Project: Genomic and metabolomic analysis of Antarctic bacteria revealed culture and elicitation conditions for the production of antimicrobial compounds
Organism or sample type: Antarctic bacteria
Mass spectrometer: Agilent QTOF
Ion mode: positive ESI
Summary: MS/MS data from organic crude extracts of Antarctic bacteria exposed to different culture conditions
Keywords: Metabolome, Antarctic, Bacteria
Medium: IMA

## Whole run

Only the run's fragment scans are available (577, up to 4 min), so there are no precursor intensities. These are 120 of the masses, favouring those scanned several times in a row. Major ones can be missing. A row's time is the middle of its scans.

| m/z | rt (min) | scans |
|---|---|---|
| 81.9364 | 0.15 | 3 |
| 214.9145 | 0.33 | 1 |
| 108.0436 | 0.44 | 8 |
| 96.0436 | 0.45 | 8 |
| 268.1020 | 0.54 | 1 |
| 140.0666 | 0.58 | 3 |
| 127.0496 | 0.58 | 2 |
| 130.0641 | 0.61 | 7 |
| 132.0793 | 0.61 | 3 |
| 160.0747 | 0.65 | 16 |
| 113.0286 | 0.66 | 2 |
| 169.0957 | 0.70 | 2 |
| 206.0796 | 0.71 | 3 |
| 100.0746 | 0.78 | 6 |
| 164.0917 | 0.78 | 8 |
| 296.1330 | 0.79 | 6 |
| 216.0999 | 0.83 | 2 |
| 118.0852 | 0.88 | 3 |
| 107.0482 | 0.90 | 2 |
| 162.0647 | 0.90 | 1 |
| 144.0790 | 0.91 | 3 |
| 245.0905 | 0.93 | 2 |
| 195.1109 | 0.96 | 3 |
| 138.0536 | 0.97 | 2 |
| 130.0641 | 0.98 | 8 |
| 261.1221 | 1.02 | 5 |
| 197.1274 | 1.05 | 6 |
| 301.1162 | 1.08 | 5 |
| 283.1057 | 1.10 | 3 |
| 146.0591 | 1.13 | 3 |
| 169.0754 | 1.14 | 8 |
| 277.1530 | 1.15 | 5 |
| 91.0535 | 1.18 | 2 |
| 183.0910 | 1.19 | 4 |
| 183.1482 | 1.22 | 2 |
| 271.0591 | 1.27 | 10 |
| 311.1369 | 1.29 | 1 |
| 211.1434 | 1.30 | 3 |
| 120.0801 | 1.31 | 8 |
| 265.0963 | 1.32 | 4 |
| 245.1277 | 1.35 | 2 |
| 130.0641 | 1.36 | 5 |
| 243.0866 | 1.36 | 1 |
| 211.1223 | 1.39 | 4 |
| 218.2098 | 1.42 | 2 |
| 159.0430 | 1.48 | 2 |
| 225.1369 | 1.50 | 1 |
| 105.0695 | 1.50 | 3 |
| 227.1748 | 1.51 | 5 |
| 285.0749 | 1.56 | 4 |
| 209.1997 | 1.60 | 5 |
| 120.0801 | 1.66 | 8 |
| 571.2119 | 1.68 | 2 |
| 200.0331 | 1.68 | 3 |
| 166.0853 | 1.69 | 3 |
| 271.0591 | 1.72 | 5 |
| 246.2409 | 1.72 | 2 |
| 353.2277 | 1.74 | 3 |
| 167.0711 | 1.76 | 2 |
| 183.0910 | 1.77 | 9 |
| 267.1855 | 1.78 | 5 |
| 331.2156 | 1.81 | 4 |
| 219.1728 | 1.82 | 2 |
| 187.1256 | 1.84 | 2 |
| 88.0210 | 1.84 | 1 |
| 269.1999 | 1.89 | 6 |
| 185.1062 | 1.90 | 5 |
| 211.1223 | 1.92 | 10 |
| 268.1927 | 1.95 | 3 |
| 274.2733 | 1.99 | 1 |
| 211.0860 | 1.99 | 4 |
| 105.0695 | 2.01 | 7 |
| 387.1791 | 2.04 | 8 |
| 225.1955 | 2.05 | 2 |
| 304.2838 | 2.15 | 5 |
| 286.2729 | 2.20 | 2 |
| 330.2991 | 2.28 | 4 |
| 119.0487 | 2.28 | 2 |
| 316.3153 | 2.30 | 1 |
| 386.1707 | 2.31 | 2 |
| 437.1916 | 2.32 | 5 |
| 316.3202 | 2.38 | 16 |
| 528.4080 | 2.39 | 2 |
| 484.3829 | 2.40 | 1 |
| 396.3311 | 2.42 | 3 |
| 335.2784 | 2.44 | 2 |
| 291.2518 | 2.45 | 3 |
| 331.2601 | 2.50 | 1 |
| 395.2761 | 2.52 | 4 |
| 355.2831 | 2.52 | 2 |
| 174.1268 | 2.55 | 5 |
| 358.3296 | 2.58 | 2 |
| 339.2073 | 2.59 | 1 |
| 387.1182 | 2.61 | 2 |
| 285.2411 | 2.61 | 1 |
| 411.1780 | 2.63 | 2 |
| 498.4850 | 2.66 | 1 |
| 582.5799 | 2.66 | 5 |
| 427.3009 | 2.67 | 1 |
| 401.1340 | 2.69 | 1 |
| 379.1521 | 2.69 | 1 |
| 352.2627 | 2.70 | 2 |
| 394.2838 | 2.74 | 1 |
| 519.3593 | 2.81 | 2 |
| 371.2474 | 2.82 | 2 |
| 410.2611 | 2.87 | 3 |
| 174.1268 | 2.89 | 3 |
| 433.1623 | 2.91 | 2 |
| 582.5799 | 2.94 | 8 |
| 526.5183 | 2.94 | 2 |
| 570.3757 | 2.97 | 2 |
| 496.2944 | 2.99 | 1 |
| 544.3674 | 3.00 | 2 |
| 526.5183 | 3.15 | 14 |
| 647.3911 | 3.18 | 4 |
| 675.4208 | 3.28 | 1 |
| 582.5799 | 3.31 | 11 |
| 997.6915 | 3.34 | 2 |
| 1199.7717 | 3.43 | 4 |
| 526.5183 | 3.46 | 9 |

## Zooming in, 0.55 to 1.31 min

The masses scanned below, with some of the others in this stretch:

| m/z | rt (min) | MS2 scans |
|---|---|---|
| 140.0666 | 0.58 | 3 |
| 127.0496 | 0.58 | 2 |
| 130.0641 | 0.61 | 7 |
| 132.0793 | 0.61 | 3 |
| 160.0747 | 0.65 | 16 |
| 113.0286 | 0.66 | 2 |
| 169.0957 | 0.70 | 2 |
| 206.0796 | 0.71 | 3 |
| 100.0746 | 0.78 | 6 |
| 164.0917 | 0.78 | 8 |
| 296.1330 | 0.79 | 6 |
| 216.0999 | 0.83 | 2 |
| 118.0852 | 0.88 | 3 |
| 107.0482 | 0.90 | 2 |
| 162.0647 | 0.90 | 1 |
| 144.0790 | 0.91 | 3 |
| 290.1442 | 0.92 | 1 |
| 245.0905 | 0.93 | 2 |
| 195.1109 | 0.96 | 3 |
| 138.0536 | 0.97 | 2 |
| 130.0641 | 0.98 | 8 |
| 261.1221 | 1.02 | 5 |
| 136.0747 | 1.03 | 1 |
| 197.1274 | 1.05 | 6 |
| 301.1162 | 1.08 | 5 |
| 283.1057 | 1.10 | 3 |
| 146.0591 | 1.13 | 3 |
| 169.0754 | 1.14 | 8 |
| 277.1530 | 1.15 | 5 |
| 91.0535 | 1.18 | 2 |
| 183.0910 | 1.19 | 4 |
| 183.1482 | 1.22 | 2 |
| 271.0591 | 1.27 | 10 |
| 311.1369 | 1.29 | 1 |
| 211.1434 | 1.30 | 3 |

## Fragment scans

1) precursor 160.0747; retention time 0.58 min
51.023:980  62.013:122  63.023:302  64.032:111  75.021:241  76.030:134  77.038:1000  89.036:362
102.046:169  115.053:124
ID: Composition C10H10NO+; not identified further.
Peak assignments: m/z 51.023 C4H3+ | m/z 63.023 C5H3+ | m/z 77.038 C6H5+ | m/z 115.053 C9H7+

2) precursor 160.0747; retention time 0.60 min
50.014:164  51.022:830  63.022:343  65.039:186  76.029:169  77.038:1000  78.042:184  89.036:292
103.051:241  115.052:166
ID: Composition C10H10NO+; not identified further.
Peak assignments: m/z 51.022 C4H3+ | m/z 63.022 C5H3+ | m/z 65.039 C5H5+ | m/z 77.038 C6H5+

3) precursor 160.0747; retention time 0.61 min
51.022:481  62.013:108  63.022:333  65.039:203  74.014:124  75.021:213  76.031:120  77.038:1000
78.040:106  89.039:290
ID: Composition C10H10NO+; not identified further.
Peak assignments: m/z 51.022 C4H3+ | m/z 63.022 C5H3+ | m/z 65.039 C5H5+ | m/z 77.038 C6H5+ | m/z 89.039 C7H5+

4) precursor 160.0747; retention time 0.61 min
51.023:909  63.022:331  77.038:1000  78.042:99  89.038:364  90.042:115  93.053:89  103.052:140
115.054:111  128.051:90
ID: Composition C10H10NO+; not identified further.
Peak assignments: m/z 51.023 C4H3+ | m/z 63.022 C5H3+ | m/z 77.038 C6H5+ | m/z 89.038 C7H5+ | m/z 115.054 C9H7+ | m/z 128.051 C9H6N+

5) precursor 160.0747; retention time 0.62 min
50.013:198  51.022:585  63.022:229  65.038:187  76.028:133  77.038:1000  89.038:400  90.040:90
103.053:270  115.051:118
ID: Composition C10H10NO+; not identified further.
Peak assignments: m/z 51.022 C4H3+ | m/z 63.022 C5H3+ | m/z 65.038 C5H5+ | m/z 77.038 C6H5+ | m/z 89.038 C7H5+ | m/z 103.053 C8H7+

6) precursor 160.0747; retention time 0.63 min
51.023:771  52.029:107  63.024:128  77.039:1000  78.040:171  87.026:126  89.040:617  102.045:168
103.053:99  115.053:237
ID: Composition C10H10NO+; not identified further.
Peak assignments: m/z 51.023 C4H3+ | m/z 77.039 C6H5+ | m/z 89.040 C7H5+ | m/z 103.053 C8H7+ | m/z 115.053 C9H7+

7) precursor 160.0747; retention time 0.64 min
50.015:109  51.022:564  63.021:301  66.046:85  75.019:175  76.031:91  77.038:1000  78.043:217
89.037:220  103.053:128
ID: Composition C10H10NO+; not identified further.
Peak assignments: m/z 51.022 C4H3+ | m/z 63.021 C5H3+ | m/z 77.038 C6H5+ | m/z 89.037 C7H5+ | m/z 103.053 C8H7+

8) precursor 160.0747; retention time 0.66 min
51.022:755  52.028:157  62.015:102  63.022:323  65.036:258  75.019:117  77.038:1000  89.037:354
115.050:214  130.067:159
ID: Composition C10H10NO+; not identified further.
Peak assignments: m/z 51.022 C4H3+ | m/z 63.022 C5H3+ | m/z 77.038 C6H5+ | m/z 89.037 C7H5+

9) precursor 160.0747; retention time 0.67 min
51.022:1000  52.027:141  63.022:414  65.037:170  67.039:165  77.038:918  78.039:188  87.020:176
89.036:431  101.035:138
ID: Composition C10H10NO+; not identified further. This scan alone may not settle the call.
Peak assignments: m/z 51.022 C4H3+ | m/z 63.022 C5H3+ | m/z 65.037 C5H5+ | m/z 77.038 C6H5+

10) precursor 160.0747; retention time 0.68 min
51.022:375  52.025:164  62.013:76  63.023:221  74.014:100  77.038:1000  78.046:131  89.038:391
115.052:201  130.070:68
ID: Composition C10H10NO+; not identified further.
Peak assignments: m/z 51.022 C4H3+ | m/z 63.023 C5H3+ | m/z 77.038 C6H5+ | m/z 89.038 C7H5+ | m/z 115.052 C9H7+

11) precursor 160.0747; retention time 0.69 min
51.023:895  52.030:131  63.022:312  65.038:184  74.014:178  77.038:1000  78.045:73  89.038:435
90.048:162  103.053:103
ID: Composition C10H10NO+; not identified further.
Peak assignments: m/z 51.023 C4H3+ | m/z 63.022 C5H3+ | m/z 65.038 C5H5+ | m/z 77.038 C6H5+ | m/z 89.038 C7H5+ | m/z 103.053 C8H7+

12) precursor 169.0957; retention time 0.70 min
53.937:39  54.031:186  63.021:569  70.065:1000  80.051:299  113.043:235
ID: Composition C8H13N2O2+; not identified further. This scan alone may not settle the call.

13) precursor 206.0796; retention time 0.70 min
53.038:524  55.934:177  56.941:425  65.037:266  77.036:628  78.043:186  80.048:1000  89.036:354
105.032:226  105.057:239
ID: Ion C11H12NO3+, likely [M+H]+ of C11H11NO3; structure open. This scan alone may not settle the call.
Peak assignments: m/z 53.038 C4H5+ | m/z 65.037 C5H5+ | m/z 80.048 C5H6N+ | m/z 105.032 C7H5O+

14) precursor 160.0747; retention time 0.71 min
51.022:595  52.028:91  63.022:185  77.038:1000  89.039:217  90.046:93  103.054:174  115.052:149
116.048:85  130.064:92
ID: Composition C10H10NO+; not identified further.
Peak assignments: m/z 51.022 C4H3+ | m/z 63.022 C5H3+ | m/z 77.038 C6H5+ | m/z 89.039 C7H5+ | m/z 103.054 C8H7+ | m/z 116.048 C8H6N+ | m/z 130.064 C9H8N+

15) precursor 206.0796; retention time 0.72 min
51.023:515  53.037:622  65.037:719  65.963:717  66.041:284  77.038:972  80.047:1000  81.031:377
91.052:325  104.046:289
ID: Best ion formula, uncertain: C11H12NO3+. This scan alone may not settle the call.

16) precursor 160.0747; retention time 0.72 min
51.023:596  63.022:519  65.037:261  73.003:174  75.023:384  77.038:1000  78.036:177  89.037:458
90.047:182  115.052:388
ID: Composition C10H10NO+; not identified further.
Peak assignments: m/z 51.023 C4H3+ | m/z 63.022 C5H3+ | m/z 65.037 C5H5+ | m/z 77.038 C6H5+ | m/z 89.037 C7H5+

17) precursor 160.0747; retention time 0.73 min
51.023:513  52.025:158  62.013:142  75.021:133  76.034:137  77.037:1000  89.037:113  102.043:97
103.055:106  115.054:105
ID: Composition C10H10NO+; not identified further.
Peak assignments: m/z 51.023 C4H3+ | m/z 77.037 C6H5+ | m/z 89.037 C7H5+ | m/z 103.055 C8H7+ | m/z 115.054 C9H7+

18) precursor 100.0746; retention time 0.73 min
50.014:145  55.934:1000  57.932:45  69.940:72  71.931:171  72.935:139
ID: Best ion formula, uncertain: C5H10NO+. Much of the strong signal is not assigned to this ion.

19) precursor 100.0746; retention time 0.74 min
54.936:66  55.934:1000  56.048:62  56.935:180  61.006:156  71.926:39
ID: Best ion formula, uncertain: C5H10NO+. Much of the strong signal is not assigned to this ion.

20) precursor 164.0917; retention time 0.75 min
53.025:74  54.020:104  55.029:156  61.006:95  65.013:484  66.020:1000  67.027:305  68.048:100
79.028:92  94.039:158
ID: [M+H]+ of C7H9N5, probably 6-dimethylaminopurine, CN(C)c1ncnc2nc[nH]c12.
Chance of each structure for C7H9N5 [M+H]+: 6-dimethylaminopurine, CN(C)c1ncnc2nc[nH]c12, p=0.85 | not listed, p=0.15
Peak assignments: m/z 55.029 C2H3N2+ | m/z 65.013 C3HN2+ | m/z 68.048 C4H6N+ | m/z 79.028 C4H3N2+ | m/z 94.039 C4H4N3+

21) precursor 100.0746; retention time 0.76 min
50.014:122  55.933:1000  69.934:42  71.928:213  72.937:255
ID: Best ion formula, uncertain: C5H10NO+. Much of the strong signal is not assigned to this ion.

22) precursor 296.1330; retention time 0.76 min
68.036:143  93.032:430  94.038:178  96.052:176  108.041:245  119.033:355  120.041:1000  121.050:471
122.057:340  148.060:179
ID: [M+H]+ of C12H17N5O4, probably N6,N6-Dimethyladenosine, CN(C)c1ncnc2c1ncn2C1OC(CO)C(O)C1O.
Chance of each structure for C12H17N5O4 [M+H]+: N6,N6-Dimethyladenosine, CN(C)c1ncnc2c1ncn2C1OC(CO)C(O)C1O, p=0.75 | not listed, p=0.25
Peak assignments: m/z 119.033 C4H7O4+

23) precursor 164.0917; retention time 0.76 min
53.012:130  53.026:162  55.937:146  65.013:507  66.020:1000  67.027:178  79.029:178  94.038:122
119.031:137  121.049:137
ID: [M+H]+ of C7H9N5, probably 6-dimethylaminopurine, CN(C)c1ncnc2nc[nH]c12.
Chance of each structure for C7H9N5 [M+H]+: 6-dimethylaminopurine, CN(C)c1ncnc2nc[nH]c12, p=0.86 | not listed, p=0.14
Peak assignments: m/z 53.012 C2HN2+ | m/z 65.013 C3HN2+ | m/z 79.029 C4H3N2+

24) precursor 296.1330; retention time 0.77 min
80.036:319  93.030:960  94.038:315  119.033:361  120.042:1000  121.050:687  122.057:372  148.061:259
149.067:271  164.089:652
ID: [M+H]+ of C12H17N5O4. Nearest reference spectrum N6,N6-Dimethyladenosine, CN(C)c1ncnc2c1ncn2C1OC(CO)C(O)C1O; the fit is partial, so an isomer is as likely. Belongs to Nucleosides, nucleotides, and analogues > Purine nucleosides.
Peak assignments: m/z 119.033 C4H7O4+

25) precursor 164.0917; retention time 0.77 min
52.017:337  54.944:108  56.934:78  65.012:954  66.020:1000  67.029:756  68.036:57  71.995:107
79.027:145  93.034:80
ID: [M+H]+ of C7H9N5, probably 6-dimethylaminopurine, CN(C)c1ncnc2nc[nH]c12.
Chance of each structure for C7H9N5 [M+H]+: 6-dimethylaminopurine, CN(C)c1ncnc2nc[nH]c12, p=0.84 | not listed, p=0.16
Peak assignments: m/z 52.017 C3H2N+ | m/z 65.012 C3HN2+ | m/z 67.029 C3H3N2+ | m/z 79.027 C4H3N2+

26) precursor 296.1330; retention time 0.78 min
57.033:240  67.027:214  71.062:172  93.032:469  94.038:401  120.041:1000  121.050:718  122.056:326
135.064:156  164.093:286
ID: [M+H]+ of C12H17N5O4, probably N6,N6-Dimethyladenosine, CN(C)c1ncnc2c1ncn2C1OC(CO)C(O)C1O.
Chance of each structure for C12H17N5O4 [M+H]+: N6,N6-Dimethyladenosine, CN(C)c1ncnc2c1ncn2C1OC(CO)C(O)C1O, p=0.75 | not listed, p=0.25
Peak assignments: m/z 57.033 C3H5O+ | m/z 67.027 C3H3N2+ | m/z 135.064 C5H11O4+ (*C1OC(CO)C(O)C1O) | m/z 164.093 C7H10N5+ (*n1cnc2c(N(C)C)ncnc21)

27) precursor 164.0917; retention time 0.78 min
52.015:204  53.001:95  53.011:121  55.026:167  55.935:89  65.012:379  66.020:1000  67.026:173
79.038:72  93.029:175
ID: Tentatively 6-dimethylaminopurine, CN(C)c1ncnc2nc[nH]c12 (C7H9N5, [M+H]+). This scan alone may not settle the call.
Chance of each structure for C7H9N5 [M+H]+: 6-dimethylaminopurine, CN(C)c1ncnc2nc[nH]c12, p=0.51 | N,N-dimethylpurin-4-amine, CN(C)C12N=CN=CC1=NC=N2, p=0.03 | not listed, p=0.46
Peak assignments: m/z 65.012 C3HN2+

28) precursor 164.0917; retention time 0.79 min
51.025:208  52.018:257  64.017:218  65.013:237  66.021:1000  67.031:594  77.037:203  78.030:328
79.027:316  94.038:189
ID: Tentatively 6-dimethylaminopurine, CN(C)c1ncnc2nc[nH]c12 (C7H9N5, [M+H]+). This scan alone may not settle the call.
Chance of each structure for C7H9N5 [M+H]+: 6-dimethylaminopurine, CN(C)c1ncnc2nc[nH]c12, p=0.56 | not listed, p=0.44
Peak assignments: m/z 52.018 C3H2N+ | m/z 64.017 C4H2N+ | m/z 65.013 C3HN2+ | m/z 94.038 C4H4N3+

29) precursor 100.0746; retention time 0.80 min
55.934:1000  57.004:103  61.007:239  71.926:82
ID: Composition C5H10NO+; not identified further. This scan alone may not settle the call. Much of the strong signal is not assigned to this ion.

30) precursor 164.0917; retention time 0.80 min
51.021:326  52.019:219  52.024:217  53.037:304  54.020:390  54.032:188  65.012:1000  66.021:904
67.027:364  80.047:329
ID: Tentatively 6-dimethylaminopurine, CN(C)c1ncnc2nc[nH]c12 (C7H9N5, [M+H]+).
Chance of each structure for C7H9N5 [M+H]+: 6-dimethylaminopurine, CN(C)c1ncnc2nc[nH]c12, p=0.58 | not listed, p=0.42
Peak assignments: m/z 52.019 C3H2N+ | m/z 53.037 C4H5+ | m/z 54.032 C3H4N+ | m/z 65.012 C3HN2+

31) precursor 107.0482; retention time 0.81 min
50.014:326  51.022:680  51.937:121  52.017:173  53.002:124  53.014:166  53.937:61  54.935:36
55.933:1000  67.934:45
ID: Composition C7H7O+; not identified further. This scan alone may not settle the call.

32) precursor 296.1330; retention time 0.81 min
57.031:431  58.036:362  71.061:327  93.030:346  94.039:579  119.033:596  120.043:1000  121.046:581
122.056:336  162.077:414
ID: Tentatively N6,N6-Dimethyladenosine, CN(C)c1ncnc2c1ncn2C1OC(CO)C(O)C1O (C12H17N5O4, [M+H]+). Likely class: Purine nucleosides.
Chance of each structure for C12H17N5O4 [M+H]+: N6,N6-Dimethyladenosine, CN(C)c1ncnc2c1ncn2C1OC(CO)C(O)C1O, p=0.58 | N(6),2'-O-dimethyladenosine, CNc1ncnc2c1ncn2C1OC(CO)C(O)C1OC, p=0.08 | not listed, p=0.34
Peak assignments: m/z 71.061 C3H7N2+ | m/z 94.039 C4H4N3+ | m/z 119.033 C4H7O4+ | m/z 120.043 C7H6NO+

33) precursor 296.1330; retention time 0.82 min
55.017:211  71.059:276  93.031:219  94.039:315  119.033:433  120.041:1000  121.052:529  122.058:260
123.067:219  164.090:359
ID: [M+H]+ of C12H17N5O4, probably N6,N6-Dimethyladenosine, CN(C)c1ncnc2c1ncn2C1OC(CO)C(O)C1O.
Chance of each structure for C12H17N5O4 [M+H]+: N6,N6-Dimethyladenosine, CN(C)c1ncnc2c1ncn2C1OC(CO)C(O)C1O, p=0.79 | not listed, p=0.21
Peak assignments: m/z 55.017 C3H3O+ | m/z 71.059 C3H7N2+ | m/z 94.039 C4H4N3+ | m/z 119.033 C4H7O4+ | m/z 123.067 C5H7N4+ | m/z 164.090 C6H14NO4+

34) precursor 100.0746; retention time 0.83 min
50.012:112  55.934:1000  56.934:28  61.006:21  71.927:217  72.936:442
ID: Best ion formula, uncertain: C5H10NO+. Much of the strong signal is not assigned to this ion.

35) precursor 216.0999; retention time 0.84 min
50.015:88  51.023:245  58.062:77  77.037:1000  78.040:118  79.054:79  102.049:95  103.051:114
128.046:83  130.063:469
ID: Best ion formula, uncertain: C13H14NO2+. This scan alone may not settle the call.
Peak assignments: m/z 51.023 C4H3+ | m/z 77.037 C6H5+ | m/z 79.054 C6H7+

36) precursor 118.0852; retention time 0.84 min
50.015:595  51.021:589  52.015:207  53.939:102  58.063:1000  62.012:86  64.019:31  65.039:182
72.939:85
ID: Composition C5H12NO2+; not identified further. This scan alone may not settle the call.
Peak assignments: m/z 51.021 C4H3+ | m/z 65.039 C5H5+

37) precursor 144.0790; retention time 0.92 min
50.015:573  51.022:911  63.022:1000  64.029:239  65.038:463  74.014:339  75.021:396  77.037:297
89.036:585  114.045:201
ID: Composition C10H10N+; not identified further. Likely class: Quinolines and derivatives.
Peak assignments: m/z 51.022 C4H3+ | m/z 63.022 C5H3+ | m/z 65.038 C5H5+ | m/z 77.037 C6H5+

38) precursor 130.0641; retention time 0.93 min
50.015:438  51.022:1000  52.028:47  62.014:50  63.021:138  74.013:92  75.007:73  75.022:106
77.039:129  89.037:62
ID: [M+H]+, C9H7N, c1ccc2ncccc2c1, Quinoline [level 2]. Compound class: Organoheterocyclic compounds / Quinolines and derivatives.
Peak assignments: m/z 51.022 C4H3+ | m/z 63.021 C5H3+ | m/z 77.039 C6H5+ phenyl

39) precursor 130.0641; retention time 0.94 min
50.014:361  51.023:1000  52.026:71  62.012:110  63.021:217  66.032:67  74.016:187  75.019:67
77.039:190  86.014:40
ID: Putatively Quinoline (C9H7N, [M+H]+): c1ccnc2ccccc12. Compound class: Quinolines and derivatives.
Peak assignments: m/z 51.023 C4H3+ | m/z 77.039 C6H5+ phenyl

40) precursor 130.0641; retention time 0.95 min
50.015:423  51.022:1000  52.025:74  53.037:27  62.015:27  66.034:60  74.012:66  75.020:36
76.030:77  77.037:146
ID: Level 2: Quinoline | C9H7N | [M+H]+ | c1ccc2ncccc2c1. Belongs to Organoheterocyclic compounds > Quinolines and derivatives.
Peak assignments: m/z 51.022 C4H3+ | m/z 77.037 C6H5+ phenyl

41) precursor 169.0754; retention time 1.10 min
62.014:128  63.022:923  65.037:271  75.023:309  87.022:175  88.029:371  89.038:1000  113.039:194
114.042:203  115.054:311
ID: Composition C11H9N2+; not identified further.
Peak assignments: m/z 63.022 C5H3+ | m/z 65.037 C5H5+ | m/z 89.038 C7H5+ | m/z 113.039 C9H5+ | m/z 115.054 C9H7+

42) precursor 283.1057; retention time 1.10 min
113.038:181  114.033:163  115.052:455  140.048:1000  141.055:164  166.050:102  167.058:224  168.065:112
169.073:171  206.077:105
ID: Ion C16H15N2O3+, likely [M+H]+ of C16H14N2O3; structure open. Likely class: Harmala alkaloids.
Chance of each structure for C16H14N2O3 [M+H]+: COC(=O)CCC(=O)c1nccc2c1[nH]c1ccccc12 (in silico), p=0.06 | O=C(O)CCCC(=O)c1nccc2c1[nH]c1ccccc12 (in silico), p=0.04 | not listed, p=0.90
Peak assignments: m/z 113.038 C9H5+ | m/z 115.052 C9H7+ | m/z 140.048 C10H6N+ | m/z 141.055 C7H9O3+ | m/z 166.050 C8H8NO3+ | m/z 167.058 C11H7N2+ | m/z 168.065 C8H10NO3+

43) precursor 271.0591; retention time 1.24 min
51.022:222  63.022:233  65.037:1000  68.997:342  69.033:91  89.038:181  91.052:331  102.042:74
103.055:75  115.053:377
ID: Composition C15H11O5+; not identified further.
Peak assignments: m/z 51.022 C4H3+ | m/z 63.022 C5H3+ | m/z 65.037 C5H5+ | m/z 68.997 C3HO2+ | m/z 69.033 C4H5O+ | m/z 89.038 C7H5+ | m/z 91.052 C7H7+ | m/z 103.055 C8H7+ | m/z 115.053 C9H7+

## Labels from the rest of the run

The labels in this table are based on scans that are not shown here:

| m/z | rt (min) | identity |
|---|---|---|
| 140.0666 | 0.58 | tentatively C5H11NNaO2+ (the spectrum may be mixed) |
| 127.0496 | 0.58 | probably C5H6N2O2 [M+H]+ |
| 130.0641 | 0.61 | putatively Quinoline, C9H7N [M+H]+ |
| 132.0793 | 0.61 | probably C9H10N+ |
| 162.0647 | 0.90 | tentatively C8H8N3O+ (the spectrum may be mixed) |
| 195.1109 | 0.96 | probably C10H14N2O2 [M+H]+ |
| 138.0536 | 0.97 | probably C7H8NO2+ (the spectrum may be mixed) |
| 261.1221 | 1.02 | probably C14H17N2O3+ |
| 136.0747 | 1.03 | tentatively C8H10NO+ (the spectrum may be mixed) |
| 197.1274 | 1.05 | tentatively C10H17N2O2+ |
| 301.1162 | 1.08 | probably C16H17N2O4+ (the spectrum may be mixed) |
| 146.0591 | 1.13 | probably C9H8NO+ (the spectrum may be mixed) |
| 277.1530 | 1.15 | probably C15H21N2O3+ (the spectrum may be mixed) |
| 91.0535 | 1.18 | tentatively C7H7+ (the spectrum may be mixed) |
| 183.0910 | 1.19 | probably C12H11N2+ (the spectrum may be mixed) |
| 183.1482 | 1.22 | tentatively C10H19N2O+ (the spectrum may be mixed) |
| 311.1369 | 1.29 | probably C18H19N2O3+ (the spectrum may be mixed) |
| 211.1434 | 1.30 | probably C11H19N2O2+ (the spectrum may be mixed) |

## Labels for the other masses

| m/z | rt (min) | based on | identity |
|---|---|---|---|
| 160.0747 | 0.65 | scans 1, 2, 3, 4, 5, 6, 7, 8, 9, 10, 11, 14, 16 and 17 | C10H10NO+ |
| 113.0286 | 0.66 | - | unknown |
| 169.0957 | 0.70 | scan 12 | probably C8H13N2O2+ |
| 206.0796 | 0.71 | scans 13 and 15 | probably C11H11NO3 [M+H]+ |
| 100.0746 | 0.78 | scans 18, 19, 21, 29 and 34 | tentatively C5H10NO+ (the spectrum may be mixed) |
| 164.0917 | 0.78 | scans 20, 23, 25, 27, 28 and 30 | likely 6-dimethylaminopurine, C7H9N5 [M+H]+ |
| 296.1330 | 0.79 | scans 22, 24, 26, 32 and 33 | likely N6,N6-Dimethyladenosine, C12H17N5O4 [M+H]+ |
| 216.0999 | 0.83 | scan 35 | tentatively C13H14NO2+ |
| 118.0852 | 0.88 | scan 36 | probably C5H12NO2+ |
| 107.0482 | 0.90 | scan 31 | probably C7H7O+ |
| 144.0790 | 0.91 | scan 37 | C10H10N+ |
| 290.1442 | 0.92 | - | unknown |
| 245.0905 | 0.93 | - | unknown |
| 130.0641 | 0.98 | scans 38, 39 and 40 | putatively Quinoline, C9H7N [M+H]+ |
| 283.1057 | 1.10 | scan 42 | probably C16H14N2O3 [M+H]+ |
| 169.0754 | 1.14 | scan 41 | C11H9N2+ |
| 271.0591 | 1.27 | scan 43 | C15H11O5+ |